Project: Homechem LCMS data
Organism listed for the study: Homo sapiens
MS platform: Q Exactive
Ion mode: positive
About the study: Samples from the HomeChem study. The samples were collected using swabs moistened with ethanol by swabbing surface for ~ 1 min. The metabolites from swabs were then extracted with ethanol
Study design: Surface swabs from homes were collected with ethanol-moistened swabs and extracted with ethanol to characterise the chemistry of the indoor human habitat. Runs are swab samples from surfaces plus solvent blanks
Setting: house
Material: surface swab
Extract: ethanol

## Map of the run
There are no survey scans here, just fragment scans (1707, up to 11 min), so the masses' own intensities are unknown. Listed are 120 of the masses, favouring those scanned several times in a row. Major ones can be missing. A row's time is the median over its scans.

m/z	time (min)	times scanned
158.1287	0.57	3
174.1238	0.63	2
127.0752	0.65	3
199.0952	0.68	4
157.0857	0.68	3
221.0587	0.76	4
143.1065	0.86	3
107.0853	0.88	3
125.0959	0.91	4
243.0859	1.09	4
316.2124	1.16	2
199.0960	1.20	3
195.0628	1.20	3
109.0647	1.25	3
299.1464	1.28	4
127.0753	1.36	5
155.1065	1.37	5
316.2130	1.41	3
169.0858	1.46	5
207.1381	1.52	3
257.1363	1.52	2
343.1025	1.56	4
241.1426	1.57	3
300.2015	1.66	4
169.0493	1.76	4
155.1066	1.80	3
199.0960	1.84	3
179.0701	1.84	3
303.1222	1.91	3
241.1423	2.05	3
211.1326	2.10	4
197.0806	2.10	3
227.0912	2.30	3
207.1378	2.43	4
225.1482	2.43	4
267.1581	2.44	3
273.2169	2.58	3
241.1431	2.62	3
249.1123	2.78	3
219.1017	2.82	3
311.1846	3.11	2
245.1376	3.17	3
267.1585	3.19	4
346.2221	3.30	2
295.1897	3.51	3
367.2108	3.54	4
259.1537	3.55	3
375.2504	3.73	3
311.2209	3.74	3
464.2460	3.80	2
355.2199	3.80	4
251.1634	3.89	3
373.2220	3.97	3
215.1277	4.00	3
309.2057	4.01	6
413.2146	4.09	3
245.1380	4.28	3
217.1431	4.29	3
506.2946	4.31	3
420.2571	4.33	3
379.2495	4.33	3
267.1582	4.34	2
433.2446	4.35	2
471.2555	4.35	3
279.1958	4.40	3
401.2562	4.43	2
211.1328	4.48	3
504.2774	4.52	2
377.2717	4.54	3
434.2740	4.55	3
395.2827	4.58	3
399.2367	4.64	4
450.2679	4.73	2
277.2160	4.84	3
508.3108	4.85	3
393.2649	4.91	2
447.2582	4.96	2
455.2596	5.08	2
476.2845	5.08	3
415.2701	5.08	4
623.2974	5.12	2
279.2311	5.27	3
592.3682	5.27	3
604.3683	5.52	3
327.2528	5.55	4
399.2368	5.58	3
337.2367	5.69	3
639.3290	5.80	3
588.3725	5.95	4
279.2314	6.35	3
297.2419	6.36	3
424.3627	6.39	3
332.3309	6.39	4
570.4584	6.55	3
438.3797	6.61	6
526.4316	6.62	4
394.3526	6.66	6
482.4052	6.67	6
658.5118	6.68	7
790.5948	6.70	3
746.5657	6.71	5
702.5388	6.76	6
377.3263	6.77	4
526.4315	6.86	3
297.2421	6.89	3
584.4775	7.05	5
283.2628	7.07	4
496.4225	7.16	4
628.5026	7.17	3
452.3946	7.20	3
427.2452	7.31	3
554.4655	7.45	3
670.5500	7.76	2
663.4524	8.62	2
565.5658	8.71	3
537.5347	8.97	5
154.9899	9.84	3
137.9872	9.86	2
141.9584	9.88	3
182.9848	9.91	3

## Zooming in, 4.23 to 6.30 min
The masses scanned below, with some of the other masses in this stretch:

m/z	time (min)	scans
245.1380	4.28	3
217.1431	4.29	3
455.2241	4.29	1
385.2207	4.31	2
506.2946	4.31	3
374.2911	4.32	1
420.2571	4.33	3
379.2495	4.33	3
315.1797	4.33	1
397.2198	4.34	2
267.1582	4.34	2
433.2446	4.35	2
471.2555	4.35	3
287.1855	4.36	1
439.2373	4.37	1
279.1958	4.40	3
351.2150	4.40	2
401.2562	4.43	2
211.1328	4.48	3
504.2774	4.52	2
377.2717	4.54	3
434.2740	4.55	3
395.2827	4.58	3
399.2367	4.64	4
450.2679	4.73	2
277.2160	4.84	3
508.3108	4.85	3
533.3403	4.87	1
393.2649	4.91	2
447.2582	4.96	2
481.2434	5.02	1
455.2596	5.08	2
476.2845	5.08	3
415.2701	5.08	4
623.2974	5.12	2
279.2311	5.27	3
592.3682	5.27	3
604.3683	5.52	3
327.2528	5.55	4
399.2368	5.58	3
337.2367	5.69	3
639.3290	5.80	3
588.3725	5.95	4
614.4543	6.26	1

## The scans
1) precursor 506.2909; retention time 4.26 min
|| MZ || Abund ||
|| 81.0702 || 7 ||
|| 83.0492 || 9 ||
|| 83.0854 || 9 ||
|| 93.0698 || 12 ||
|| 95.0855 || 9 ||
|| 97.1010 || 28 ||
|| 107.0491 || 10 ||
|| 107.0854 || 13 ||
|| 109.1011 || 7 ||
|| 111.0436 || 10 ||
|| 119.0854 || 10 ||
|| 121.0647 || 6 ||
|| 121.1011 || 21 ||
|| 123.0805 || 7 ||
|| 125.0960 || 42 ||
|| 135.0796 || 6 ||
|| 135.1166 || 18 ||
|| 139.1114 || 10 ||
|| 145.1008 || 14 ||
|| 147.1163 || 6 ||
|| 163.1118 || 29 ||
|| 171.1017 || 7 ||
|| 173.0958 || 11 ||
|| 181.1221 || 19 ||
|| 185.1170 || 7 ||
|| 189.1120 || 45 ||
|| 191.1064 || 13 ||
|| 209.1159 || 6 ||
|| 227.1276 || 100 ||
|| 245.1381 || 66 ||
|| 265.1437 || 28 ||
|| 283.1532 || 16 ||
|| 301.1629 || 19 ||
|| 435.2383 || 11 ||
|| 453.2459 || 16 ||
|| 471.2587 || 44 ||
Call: Tentative formulas, best first: C28H44NO5S+ 0.15. By mass alone: 171.1017 C9H15O3+, 163.1118 C11H15O+, 147.1163 C11H15+, 145.1008 C11H13+, 135.1166 C10H15+, 119.0854 C9H11+, 109.1011 C8H13+, 107.0854 C8H11+, 107.0491 C7H7O+, 97.1010 C7H13+, 95.0855 C7H11+, 93.0698 C7H9+, 83.0854 C6H11+, 83.0492 C5H7O+, 81.0702 C6H9+.

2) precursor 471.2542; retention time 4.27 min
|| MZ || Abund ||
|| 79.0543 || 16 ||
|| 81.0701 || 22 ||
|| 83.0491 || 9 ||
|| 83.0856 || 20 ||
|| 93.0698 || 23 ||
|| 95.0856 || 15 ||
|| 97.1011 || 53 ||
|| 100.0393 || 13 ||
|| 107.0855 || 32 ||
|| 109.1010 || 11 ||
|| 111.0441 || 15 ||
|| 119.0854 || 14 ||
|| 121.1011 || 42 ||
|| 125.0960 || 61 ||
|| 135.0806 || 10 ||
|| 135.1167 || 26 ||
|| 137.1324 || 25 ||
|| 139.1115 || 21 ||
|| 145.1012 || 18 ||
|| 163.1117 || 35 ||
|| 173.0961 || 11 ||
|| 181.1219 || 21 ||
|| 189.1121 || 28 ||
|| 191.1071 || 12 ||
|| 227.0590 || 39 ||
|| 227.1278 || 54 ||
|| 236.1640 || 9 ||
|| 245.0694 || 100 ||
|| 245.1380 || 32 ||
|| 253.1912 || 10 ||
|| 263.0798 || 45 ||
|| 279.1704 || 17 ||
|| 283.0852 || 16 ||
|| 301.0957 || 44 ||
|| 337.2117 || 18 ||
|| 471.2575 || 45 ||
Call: By mass alone: 163.1117 C11H15O+, 145.1012 C11H13+, 137.1324 C10H17+, 135.1167 C10H15+, 119.0854 C9H11+, 111.0441 C6H7O2+, 109.1010 C8H13+, 107.0855 C8H11+, 100.0393 C4H6NO2+, 97.1011 C7H13+, 95.0856 C7H11+, 93.0698 C7H9+, 83.0856 C6H11+, 83.0491 C5H7O+, 81.0701 C6H9+, 79.0543 C6H7+.

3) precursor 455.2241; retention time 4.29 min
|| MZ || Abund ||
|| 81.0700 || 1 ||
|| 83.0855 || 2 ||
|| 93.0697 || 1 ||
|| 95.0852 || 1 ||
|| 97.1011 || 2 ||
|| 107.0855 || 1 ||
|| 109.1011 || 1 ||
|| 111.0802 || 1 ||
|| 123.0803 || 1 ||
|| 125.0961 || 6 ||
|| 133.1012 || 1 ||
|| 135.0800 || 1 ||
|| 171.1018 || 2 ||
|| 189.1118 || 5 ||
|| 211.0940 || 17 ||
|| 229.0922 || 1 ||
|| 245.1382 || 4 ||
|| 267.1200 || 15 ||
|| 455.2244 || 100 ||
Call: Ion formula probably C21H36NaO9+.
Assigned peaks:
- 455.2244 = C21H36NaO9+ (precursor)
- 267.1200 = C12H20NaO5+
- 245.1382 = C12H21O5+
- 211.0940 = C9H16NaO4+
- 189.1118 = C9H17O4+
- 171.1018 = C9H15O3+
- 111.0802 = C7H11O+
- 107.0855 = C8H11+
- 97.1011 = C7H13+
- 95.0852 = C7H11+
- 93.0697 = C7H9+
- 83.0855 = C6H11+
- 81.0700 = C6H9+

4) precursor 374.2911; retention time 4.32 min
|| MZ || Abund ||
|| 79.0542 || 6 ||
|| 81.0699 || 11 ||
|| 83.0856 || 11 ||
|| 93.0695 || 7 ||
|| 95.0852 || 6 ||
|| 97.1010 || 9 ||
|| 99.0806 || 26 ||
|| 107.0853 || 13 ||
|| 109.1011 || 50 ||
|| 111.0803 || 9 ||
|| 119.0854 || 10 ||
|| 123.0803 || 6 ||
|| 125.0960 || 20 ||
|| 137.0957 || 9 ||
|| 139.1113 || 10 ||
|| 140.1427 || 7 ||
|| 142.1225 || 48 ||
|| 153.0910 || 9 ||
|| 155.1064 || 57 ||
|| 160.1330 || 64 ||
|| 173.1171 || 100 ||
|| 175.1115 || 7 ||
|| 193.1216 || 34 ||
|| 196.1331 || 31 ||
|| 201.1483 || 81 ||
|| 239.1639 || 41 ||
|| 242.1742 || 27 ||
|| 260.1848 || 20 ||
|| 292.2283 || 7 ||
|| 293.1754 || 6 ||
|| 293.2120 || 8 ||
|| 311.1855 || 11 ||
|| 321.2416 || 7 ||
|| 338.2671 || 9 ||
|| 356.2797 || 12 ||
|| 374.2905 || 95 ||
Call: Ion formula probably C20H40NO5+.
Assigned peaks:
- 374.2905 = C20H40NO5+ (precursor)
- 356.2797 = C20H38NO4+ loss of H2O
- 338.2671 = C20H36NO3+ loss of 2 H2O
- 321.2416 = C20H33O3+ loss of 2 H2O + NH3
- 293.2120 = C18H29O3+
- 292.2283 = C18H30NO2+
- 260.1848 = C13H26NO4+
- 242.1742 = C13H24NO3+
- 201.1483 = C11H21O3+
- 196.1331 = C11H18NO2+
- 193.1216 = C12H17O2+
- 175.1115 = C12H15O+
- 173.1171 = C9H17O3+
- 160.1330 = C8H18NO2+
- 155.1064 = C9H15O2+
- 153.0910 = C9H13O2+
- 142.1225 = C8H16NO+
- 140.1427 = C9H18N+
- 139.1113 = C9H15O+
- 137.0957 = C9H13O+
- 119.0854 = C9H11+
- 111.0803 = C7H11O+
- 109.1011 = C8H13+
- 107.0853 = C8H11+
- 99.0806 = C6H11O+
- 97.1010 = C7H13+
- 95.0852 = C7H11+
- 93.0695 = C7H9+
- 83.0856 = C6H11+
- 81.0699 = C6H9+
- 79.0542 = C6H7+

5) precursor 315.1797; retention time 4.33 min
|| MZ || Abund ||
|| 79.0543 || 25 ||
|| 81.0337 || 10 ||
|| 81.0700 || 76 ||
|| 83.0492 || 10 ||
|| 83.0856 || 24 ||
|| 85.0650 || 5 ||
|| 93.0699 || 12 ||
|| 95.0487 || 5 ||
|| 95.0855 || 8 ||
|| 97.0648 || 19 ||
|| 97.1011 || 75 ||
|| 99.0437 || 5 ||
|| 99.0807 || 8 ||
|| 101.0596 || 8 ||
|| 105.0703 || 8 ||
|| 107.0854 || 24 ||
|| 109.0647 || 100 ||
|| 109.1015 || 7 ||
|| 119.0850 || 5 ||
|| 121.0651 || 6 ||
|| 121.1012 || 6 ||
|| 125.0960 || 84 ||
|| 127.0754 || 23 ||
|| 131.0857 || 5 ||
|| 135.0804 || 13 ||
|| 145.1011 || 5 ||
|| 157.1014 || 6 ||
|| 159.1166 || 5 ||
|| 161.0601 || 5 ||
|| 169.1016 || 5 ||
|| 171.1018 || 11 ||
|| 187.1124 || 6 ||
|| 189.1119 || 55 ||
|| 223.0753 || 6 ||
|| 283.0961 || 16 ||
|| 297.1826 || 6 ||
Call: Likely formula C16H26O6 ([M+H]+, ion C16H27O6+).
Assigned peaks:
- 189.1119 = C9H17O4+
- 187.1124 = C13H15O+
- 171.1018 = C9H15O3+
- 169.1016 = C13H13+
- 161.0601 = C10H9O2+
- 159.1166 = C12H15+
- 157.1014 = C12H13+
- 145.1011 = C11H13+
- 131.0857 = C10H11+
- 127.0754 = C7H11O2+
- 121.0651 = C8H9O+
- 119.0850 = C9H11+
- 109.1015 = C8H13+
- 109.0647 = C7H9O+
- 107.0854 = C8H11+
- 105.0703 = C8H9+
- 101.0596 = C5H9O2+
- 99.0807 = C6H11O+
- 99.0437 = C5H7O2+
- 97.1011 = C7H13+
- 97.0648 = C6H9O+
- 95.0855 = C7H11+
- 95.0487 = C6H7O+
- 93.0699 = C7H9+
- 85.0650 = C5H9O+
- 83.0856 = C6H11+
- 83.0492 = C5H7O+
- 81.0700 = C6H9+
- 81.0337 = C5H5O+
- 79.0543 = C6H7+

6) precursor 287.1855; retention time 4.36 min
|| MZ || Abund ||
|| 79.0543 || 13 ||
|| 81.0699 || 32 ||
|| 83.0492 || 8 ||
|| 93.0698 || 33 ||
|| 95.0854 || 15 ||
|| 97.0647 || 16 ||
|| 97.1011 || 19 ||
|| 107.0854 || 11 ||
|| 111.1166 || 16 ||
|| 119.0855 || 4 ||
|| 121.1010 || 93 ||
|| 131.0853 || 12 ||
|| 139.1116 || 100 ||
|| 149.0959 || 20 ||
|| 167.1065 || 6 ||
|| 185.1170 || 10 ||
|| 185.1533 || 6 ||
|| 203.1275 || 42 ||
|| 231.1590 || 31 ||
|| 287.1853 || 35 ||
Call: Likely formula C15H26O5 ([M+H]+, ion C15H27O5+).
Assigned peaks:
- 287.1853 = C15H27O5+ (precursor)
- 231.1590 = C12H23O4+ loss of C3H4O
- 203.1275 = C10H19O4+ loss of C5H8O
- 185.1533 = C11H21O2+
- 185.1170 = C10H17O3+
- 167.1065 = C10H15O2+
- 149.0959 = C10H13O+
- 139.1116 = C9H15O+
- 131.0853 = C10H11+
- 119.0855 = C9H11+
- 111.1166 = C8H15+
- 107.0854 = C8H11+
- 97.1011 = C7H13+
- 97.0647 = C6H9O+
- 95.0854 = C7H11+
- 93.0698 = C7H9+
- 83.0492 = C5H7O+
- 81.0699 = C6H9+
- 79.0543 = C6H7+

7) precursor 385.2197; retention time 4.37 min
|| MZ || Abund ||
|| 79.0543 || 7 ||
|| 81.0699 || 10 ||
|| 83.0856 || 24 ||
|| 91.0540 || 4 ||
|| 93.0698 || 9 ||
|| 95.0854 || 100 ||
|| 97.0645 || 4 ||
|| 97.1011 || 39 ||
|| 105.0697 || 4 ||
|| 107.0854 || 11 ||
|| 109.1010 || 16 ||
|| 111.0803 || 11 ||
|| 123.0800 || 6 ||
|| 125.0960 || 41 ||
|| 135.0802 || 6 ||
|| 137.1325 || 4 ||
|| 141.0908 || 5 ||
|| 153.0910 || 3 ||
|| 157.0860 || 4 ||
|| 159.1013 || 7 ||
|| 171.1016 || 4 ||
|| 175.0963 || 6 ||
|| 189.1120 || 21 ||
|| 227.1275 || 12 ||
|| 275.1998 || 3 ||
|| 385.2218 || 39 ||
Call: Ion formula probably C20H33O7+. Another ion of the same compound would help confirm this.
Assigned peaks:
- 385.2218 = C20H33O7+ (precursor)
- 227.1275 = C12H19O4+
- 189.1120 = C9H17O4+
- 175.0963 = C8H15O4+
- 171.1016 = C9H15O3+
- 159.1013 = C8H15O3+
- 141.0908 = C8H13O2+
- 111.0803 = C7H11O+
- 109.1010 = C8H13+
- 107.0854 = C8H11+
- 105.0697 = C8H9+
- 97.1011 = C7H13+
- 95.0854 = C7H11+
- 93.0698 = C7H9+
- 91.0540 = C7H7+
- 83.0856 = C6H11+
- 81.0699 = C6H9+
- 79.0543 = C6H7+

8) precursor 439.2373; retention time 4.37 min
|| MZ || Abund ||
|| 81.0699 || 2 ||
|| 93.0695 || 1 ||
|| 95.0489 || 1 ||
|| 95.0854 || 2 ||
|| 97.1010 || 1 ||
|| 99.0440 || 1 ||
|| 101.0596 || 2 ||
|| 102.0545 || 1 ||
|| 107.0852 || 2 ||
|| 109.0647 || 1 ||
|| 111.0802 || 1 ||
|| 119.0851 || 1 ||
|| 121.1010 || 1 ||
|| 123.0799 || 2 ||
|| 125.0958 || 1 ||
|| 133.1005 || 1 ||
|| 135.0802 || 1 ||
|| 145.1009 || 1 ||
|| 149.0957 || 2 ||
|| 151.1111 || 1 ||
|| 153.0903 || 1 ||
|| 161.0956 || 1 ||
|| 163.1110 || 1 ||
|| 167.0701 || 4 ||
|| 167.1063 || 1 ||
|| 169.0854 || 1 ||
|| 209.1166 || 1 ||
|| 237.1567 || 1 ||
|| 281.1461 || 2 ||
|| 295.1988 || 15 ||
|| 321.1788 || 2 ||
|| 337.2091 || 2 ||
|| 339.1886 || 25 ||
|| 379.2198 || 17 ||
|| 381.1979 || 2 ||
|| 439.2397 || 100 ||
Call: By mass alone: 119.0851 C9H11+, 107.0852 C8H11+, 99.0440 C5H7O2+, 95.0854 C7H11+, 93.0695 C7H9+, 81.0699 C6H9+.

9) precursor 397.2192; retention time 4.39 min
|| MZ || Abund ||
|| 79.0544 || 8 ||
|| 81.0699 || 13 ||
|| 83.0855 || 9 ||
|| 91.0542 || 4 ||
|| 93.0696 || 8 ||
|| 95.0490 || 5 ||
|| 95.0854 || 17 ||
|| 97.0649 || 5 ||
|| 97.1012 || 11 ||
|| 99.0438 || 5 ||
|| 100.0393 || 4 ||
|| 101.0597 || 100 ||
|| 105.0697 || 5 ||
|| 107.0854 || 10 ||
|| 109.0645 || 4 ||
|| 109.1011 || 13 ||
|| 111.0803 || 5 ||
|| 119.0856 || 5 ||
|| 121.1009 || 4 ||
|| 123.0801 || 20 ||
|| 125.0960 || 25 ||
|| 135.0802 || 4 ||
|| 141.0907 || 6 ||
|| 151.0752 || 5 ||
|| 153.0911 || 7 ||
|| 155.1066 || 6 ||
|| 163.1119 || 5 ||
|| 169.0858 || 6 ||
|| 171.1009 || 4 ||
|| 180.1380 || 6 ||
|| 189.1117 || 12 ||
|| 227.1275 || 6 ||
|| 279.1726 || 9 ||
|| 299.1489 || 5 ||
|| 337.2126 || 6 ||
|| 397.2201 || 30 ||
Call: Ion formula probably C19H34NaO7+. Another ion of the same compound would help confirm this.
Assigned peaks:
- 397.2201 = C19H34NaO7+ (precursor)
- 299.1489 = C15H23O6+
- 227.1275 = C12H19O4+
- 189.1117 = C9H17O4+
- 171.1009 = C9H15O3+
- 169.0858 = C9H13O3+
- 163.1119 = C11H15O+
- 155.1066 = C9H15O2+
- 153.0911 = C9H13O2+
- 151.0752 = C9H11O2+
- 141.0907 = C8H13O2+
- 119.0856 = C9H11+
- 111.0803 = C7H11O+
- 109.1011 = C8H13+
- 107.0854 = C8H11+
- 105.0697 = C8H9+
- 101.0597 = C5H9O2+
- 99.0438 = C5H7O2+
- 97.1012 = C7H13+
- 97.0649 = C6H9O+
- 95.0854 = C7H11+
- 95.0490 = C6H7O+
- 93.0696 = C7H9+
- 83.0855 = C6H11+
- 81.0699 = C6H9+
- 79.0544 = C6H7+

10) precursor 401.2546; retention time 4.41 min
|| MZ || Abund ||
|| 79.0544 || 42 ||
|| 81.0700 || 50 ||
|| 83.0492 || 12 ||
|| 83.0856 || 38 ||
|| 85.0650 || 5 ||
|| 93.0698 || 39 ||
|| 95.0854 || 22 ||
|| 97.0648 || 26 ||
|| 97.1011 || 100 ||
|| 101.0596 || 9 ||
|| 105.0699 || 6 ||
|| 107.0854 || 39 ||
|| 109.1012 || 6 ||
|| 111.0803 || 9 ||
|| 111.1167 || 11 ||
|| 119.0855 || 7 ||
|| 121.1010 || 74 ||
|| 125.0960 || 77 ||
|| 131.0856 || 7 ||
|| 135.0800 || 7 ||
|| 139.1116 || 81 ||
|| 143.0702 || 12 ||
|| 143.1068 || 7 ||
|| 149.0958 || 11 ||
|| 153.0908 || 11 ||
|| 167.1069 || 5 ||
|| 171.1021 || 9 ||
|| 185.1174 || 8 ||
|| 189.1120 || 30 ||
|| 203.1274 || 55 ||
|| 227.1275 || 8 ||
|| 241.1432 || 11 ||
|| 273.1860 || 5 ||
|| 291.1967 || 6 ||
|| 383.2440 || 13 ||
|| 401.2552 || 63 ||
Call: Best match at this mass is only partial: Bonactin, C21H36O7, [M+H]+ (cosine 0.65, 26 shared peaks). Tentative formulas, best first: C21H37O7+ 0.62; C20H38N2O4P+ 0.09. Top candidate: [M+H]+ of C21H36O7. If C21H37O7+: peaks explained: 383.2440 C21H35O6+, 291.1967 C18H27O3+, 273.1860 C18H25O2+, 241.1432 C13H21O4+, 227.1275 C12H19O4+, 203.1274 C10H19O4+, 189.1120 C9H17O4+, 185.1174 C10H17O3+, 171.1021 C9H15O3+, 167.1069 C10H15O2+, 153.0908 C9H13O2+, 149.0958 C10H13O+, 143.1068 C8H15O2+, 143.0702 C7H11O3+, 139.1116 C9H15O+, 131.0856 C10H11+, 119.0855 C9H11+, 111.1167 C8H15+, 111.0803 C7H11O+, 109.1012 C8H13+, 107.0854 C8H11+, 105.0699 C8H9+, 101.0596 C5H9O2+, 97.1011 C7H13+, 97.0648 C6H9O+, 95.0854 C7H11+, 93.0698 C7H9+, 85.0650 C5H9O+, 83.0856 C6H11+, 83.0492 C5H7O+, 81.0700 C6H9+, 79.0544 C6H7+. Losses from the precursor: H2O to 383.2440.

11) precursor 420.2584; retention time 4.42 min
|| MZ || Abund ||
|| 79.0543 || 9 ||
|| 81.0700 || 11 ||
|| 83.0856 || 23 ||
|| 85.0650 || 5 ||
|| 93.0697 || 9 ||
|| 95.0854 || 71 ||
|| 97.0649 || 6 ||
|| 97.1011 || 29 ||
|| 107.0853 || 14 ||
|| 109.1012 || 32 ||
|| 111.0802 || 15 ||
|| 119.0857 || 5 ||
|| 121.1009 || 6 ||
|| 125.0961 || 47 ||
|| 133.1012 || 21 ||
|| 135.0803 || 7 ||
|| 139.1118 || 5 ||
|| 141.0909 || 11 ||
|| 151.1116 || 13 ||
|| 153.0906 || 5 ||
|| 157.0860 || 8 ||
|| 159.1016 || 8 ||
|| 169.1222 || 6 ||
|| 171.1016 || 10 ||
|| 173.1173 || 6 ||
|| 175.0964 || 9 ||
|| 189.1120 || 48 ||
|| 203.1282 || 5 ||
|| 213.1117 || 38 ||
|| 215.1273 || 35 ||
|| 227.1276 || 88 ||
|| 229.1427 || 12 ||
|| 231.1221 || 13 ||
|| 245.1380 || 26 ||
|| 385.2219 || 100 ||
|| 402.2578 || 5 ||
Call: Ion formula probably C20H38NO8+.
Assigned peaks:
- 385.2219 = C20H33O7+ loss of H2O + NH3
- 245.1380 = C12H21O5+
- 231.1221 = C11H19O5+
- 229.1427 = C12H21O4+
- 227.1276 = C12H19O4+
- 215.1273 = C11H19O4+
- 213.1117 = C11H17O4+
- 203.1282 = C10H19O4+
- 189.1120 = C9H17O4+
- 175.0964 = C8H15O4+
- 173.1173 = C9H17O3+
- 171.1016 = C9H15O3+
- 169.1222 = C10H17O2+
- 159.1016 = C8H15O3+
- 157.0860 = C8H13O3+
- 153.0906 = C9H13O2+
- 151.1116 = C10H15O+
- 141.0909 = C8H13O2+
- 139.1118 = C9H15O+
- 133.1012 = C10H13+
- 119.0857 = C9H11+
- 111.0802 = C7H11O+
- 109.1012 = C8H13+
- 107.0853 = C8H11+
- 97.1011 = C7H13+
- 97.0649 = C6H9O+
- 95.0854 = C7H11+
- 93.0697 = C7H9+
- 85.0650 = C5H9O+
- 83.0856 = C6H11+
- 81.0700 = C6H9+
- 79.0543 = C6H7+

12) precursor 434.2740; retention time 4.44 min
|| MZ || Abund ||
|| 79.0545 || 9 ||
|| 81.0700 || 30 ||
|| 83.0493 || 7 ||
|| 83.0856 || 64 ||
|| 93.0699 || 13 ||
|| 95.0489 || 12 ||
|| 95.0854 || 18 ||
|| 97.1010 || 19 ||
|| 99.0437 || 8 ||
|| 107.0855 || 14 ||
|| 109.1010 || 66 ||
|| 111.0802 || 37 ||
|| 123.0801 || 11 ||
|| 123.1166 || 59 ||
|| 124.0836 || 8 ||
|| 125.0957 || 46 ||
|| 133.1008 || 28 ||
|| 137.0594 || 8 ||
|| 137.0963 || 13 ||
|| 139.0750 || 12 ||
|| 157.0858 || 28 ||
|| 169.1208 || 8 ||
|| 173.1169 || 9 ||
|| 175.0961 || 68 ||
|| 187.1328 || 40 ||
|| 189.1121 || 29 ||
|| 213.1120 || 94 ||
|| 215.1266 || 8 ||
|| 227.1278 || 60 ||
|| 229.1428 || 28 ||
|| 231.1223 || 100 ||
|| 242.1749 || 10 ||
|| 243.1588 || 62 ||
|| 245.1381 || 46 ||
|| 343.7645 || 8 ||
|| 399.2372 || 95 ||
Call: Tentative formulas, best first: C21H40NO8+ 0.77. If C21H40NO8+: assigned ions: 399.2372 C21H35O7+, 245.1381 C12H21O5+, 243.1588 C13H23O4+, 242.1749 C13H24NO3+, 231.1223 C11H19O5+, 229.1428 C12H21O4+, 227.1278 C12H19O4+, 215.1266 C11H19O4+, 213.1120 C11H17O4+, 189.1121 C9H17O4+, 187.1328 C10H19O3+, 175.0961 C8H15O4+, 173.1169 C9H17O3+, 157.0858 C8H13O3+, 139.0750 C8H11O2+, 137.0963 C9H13O+, 137.0594 C8H9O2+, 133.1008 C10H13+, 123.1166 C9H15+, 111.0802 C7H11O+, 109.1010 C8H13+, 107.0855 C8H11+, 99.0437 C5H7O2+, 97.1010 C7H13+, 95.0854 C7H11+, 95.0489 C6H7O+, 93.0699 C7H9+, 83.0856 C6H11+, 83.0493 C5H7O+, 81.0700 C6H9+, 79.0545 C6H7+. Losses from the precursor: H2O + NH3 to 399.2372.

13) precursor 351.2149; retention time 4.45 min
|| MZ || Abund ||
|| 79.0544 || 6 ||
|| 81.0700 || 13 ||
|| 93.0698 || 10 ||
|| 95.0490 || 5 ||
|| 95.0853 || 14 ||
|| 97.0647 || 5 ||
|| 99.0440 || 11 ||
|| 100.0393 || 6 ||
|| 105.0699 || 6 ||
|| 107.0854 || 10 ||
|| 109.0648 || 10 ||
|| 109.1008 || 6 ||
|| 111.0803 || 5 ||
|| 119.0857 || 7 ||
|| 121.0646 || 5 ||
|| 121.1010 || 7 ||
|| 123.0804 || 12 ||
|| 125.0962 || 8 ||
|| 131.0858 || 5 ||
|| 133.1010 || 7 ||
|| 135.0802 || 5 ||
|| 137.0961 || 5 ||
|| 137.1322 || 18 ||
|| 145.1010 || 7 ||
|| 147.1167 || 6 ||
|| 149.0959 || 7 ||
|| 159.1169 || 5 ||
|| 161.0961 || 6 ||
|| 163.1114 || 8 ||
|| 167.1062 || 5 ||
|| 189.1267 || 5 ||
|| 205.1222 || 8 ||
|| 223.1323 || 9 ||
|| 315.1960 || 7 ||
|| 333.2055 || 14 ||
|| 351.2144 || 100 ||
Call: Likely formula C20H30O5 ([M+H]+, ion C20H31O5+). This scan alone may not settle the call.
Assigned peaks:
- 351.2144 = C20H31O5+ (precursor)
- 333.2055 = C20H29O4+ loss of H2O
- 315.1960 = C20H27O3+ loss of 2 H2O
- 223.1323 = C13H19O3+
- 205.1222 = C13H17O2+
- 189.1267 = C13H17O+
- 167.1062 = C10H15O2+
- 163.1114 = C11H15O+
- 161.0961 = C11H13O+
- 159.1169 = C12H15+
- 149.0959 = C10H13O+
- 147.1167 = C11H15+
- 145.1010 = C11H13+
- 137.1322 = C10H17+
- 137.0961 = C9H13O+
- 133.1010 = C10H13+
- 131.0858 = C10H11+
- 121.0646 = C8H9O+
- 119.0857 = C9H11+
- 111.0803 = C7H11O+
- 109.1008 = C8H13+
- 109.0648 = C7H9O+
- 107.0854 = C8H11+
- 105.0699 = C8H9+
- 99.0440 = C5H7O2+
- 97.0647 = C6H9O+
- 95.0853 = C7H11+
- 95.0490 = C6H7O+
- 93.0698 = C7H9+
- 81.0700 = C6H9+
- 79.0544 = C6H7+

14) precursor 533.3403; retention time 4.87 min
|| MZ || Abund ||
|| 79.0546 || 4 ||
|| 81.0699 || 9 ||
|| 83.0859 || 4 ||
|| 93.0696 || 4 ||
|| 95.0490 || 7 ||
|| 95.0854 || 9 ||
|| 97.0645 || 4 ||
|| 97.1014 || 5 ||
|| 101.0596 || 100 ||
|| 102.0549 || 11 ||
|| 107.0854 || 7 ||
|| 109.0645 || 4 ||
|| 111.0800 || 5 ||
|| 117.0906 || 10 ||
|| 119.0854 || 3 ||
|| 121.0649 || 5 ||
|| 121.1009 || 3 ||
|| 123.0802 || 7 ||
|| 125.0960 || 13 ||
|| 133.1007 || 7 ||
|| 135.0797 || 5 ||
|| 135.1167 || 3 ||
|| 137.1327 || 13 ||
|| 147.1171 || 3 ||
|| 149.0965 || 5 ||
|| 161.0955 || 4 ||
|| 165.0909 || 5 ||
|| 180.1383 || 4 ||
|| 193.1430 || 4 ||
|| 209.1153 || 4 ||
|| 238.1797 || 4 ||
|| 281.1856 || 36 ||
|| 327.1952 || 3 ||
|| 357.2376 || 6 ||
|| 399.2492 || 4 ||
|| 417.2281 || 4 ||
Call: By mass alone: 137.1327 C10H17+, 133.1007 C10H13+, 107.0854 C8H11+, 102.0549 C4H8NO2+, 97.1014 C7H13+, 95.0854 C7H11+, 81.0699 C6H9+.

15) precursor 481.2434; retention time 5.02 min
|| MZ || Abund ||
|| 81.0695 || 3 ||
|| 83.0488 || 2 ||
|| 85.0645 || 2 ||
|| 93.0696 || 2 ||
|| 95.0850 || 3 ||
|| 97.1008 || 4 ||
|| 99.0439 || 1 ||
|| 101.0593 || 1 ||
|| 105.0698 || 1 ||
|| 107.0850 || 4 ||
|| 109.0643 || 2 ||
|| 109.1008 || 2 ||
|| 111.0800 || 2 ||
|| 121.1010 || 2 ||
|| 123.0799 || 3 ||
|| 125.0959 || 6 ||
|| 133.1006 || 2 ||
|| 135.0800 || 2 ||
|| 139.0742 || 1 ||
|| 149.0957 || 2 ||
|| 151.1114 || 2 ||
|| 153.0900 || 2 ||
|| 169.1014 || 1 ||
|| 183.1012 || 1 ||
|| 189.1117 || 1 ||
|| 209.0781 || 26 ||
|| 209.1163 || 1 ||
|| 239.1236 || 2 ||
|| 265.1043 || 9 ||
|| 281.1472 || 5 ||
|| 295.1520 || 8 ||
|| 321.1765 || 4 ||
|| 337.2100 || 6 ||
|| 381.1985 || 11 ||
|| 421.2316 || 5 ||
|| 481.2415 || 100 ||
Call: By mass alone: 169.1014 C13H13+, 133.1006 C10H13+, 109.1008 C8H13+, 107.0850 C8H11+, 105.0698 C8H9+, 97.1008 C7H13+, 95.0850 C7H11+, 93.0696 C7H9+, 81.0695 C6H9+.

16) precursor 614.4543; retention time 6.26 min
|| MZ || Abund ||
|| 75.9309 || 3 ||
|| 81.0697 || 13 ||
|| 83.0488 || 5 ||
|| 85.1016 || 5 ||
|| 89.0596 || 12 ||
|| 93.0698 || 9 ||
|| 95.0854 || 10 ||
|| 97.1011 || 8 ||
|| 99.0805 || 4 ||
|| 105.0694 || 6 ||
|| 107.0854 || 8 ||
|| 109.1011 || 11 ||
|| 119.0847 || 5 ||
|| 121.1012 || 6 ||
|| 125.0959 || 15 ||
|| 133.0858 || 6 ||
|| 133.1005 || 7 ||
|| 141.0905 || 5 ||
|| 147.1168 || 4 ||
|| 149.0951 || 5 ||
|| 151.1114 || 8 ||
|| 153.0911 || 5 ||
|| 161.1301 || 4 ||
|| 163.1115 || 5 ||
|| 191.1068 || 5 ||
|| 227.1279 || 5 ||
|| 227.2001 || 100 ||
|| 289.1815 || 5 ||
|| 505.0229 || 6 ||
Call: Tentative formulas, best first: C34H65NO6P+ 0.39. By mass alone: 133.1005 C10H13+, 133.0858 C6H13O3+, 109.1011 C8H13+, 107.0854 C8H11+, 105.0694 C8H9+, 97.1011 C7H13+, 95.0854 C7H11+, 93.0698 C7H9+, 89.0596 C4H9O2+, 81.0697 C6H9+.

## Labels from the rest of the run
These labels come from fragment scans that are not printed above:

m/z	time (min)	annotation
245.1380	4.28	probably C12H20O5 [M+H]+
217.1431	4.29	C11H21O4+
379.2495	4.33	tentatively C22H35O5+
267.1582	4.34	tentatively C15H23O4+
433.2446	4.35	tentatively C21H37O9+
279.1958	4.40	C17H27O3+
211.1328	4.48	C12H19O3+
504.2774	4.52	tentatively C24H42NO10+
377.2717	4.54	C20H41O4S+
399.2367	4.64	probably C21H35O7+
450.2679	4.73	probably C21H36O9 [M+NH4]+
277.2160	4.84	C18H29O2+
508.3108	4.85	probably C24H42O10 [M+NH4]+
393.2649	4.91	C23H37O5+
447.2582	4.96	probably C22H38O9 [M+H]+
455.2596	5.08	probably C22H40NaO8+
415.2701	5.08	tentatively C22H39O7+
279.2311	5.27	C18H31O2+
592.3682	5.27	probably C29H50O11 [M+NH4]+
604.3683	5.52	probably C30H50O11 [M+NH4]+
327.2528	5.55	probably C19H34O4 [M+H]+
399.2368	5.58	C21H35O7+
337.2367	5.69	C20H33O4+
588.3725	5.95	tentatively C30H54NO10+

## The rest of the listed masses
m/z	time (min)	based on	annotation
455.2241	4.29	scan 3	tentatively C21H36NaO9+
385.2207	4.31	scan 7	tentatively C20H33O7+
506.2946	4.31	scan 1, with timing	probably [2M+NH4]+ of the molecule that gives 245.1380 (C12H20O5)
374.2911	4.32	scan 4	tentatively C20H40NO5+
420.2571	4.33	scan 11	tentatively C20H38NO8+
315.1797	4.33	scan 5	probably C16H26O6 [M+H]+
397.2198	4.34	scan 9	tentatively C19H34NaO7+
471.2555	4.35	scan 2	not assigned
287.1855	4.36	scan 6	probably C15H26O5 [M+H]+
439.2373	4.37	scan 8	not assigned
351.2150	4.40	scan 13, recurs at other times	probably C20H30O5 [M+H]+ (perhaps background, or a peak's tail)
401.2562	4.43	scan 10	not assigned
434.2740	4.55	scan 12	not assigned
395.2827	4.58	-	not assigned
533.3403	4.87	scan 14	not assigned
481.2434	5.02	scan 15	not assigned
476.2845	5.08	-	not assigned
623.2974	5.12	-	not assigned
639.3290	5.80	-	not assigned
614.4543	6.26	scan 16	not assigned

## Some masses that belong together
- At 4.28 min, 2 masses probably come from one molecule, C12H20O5: 245.1380 [M+H]+ and 506.2946 [2M+NH4]+.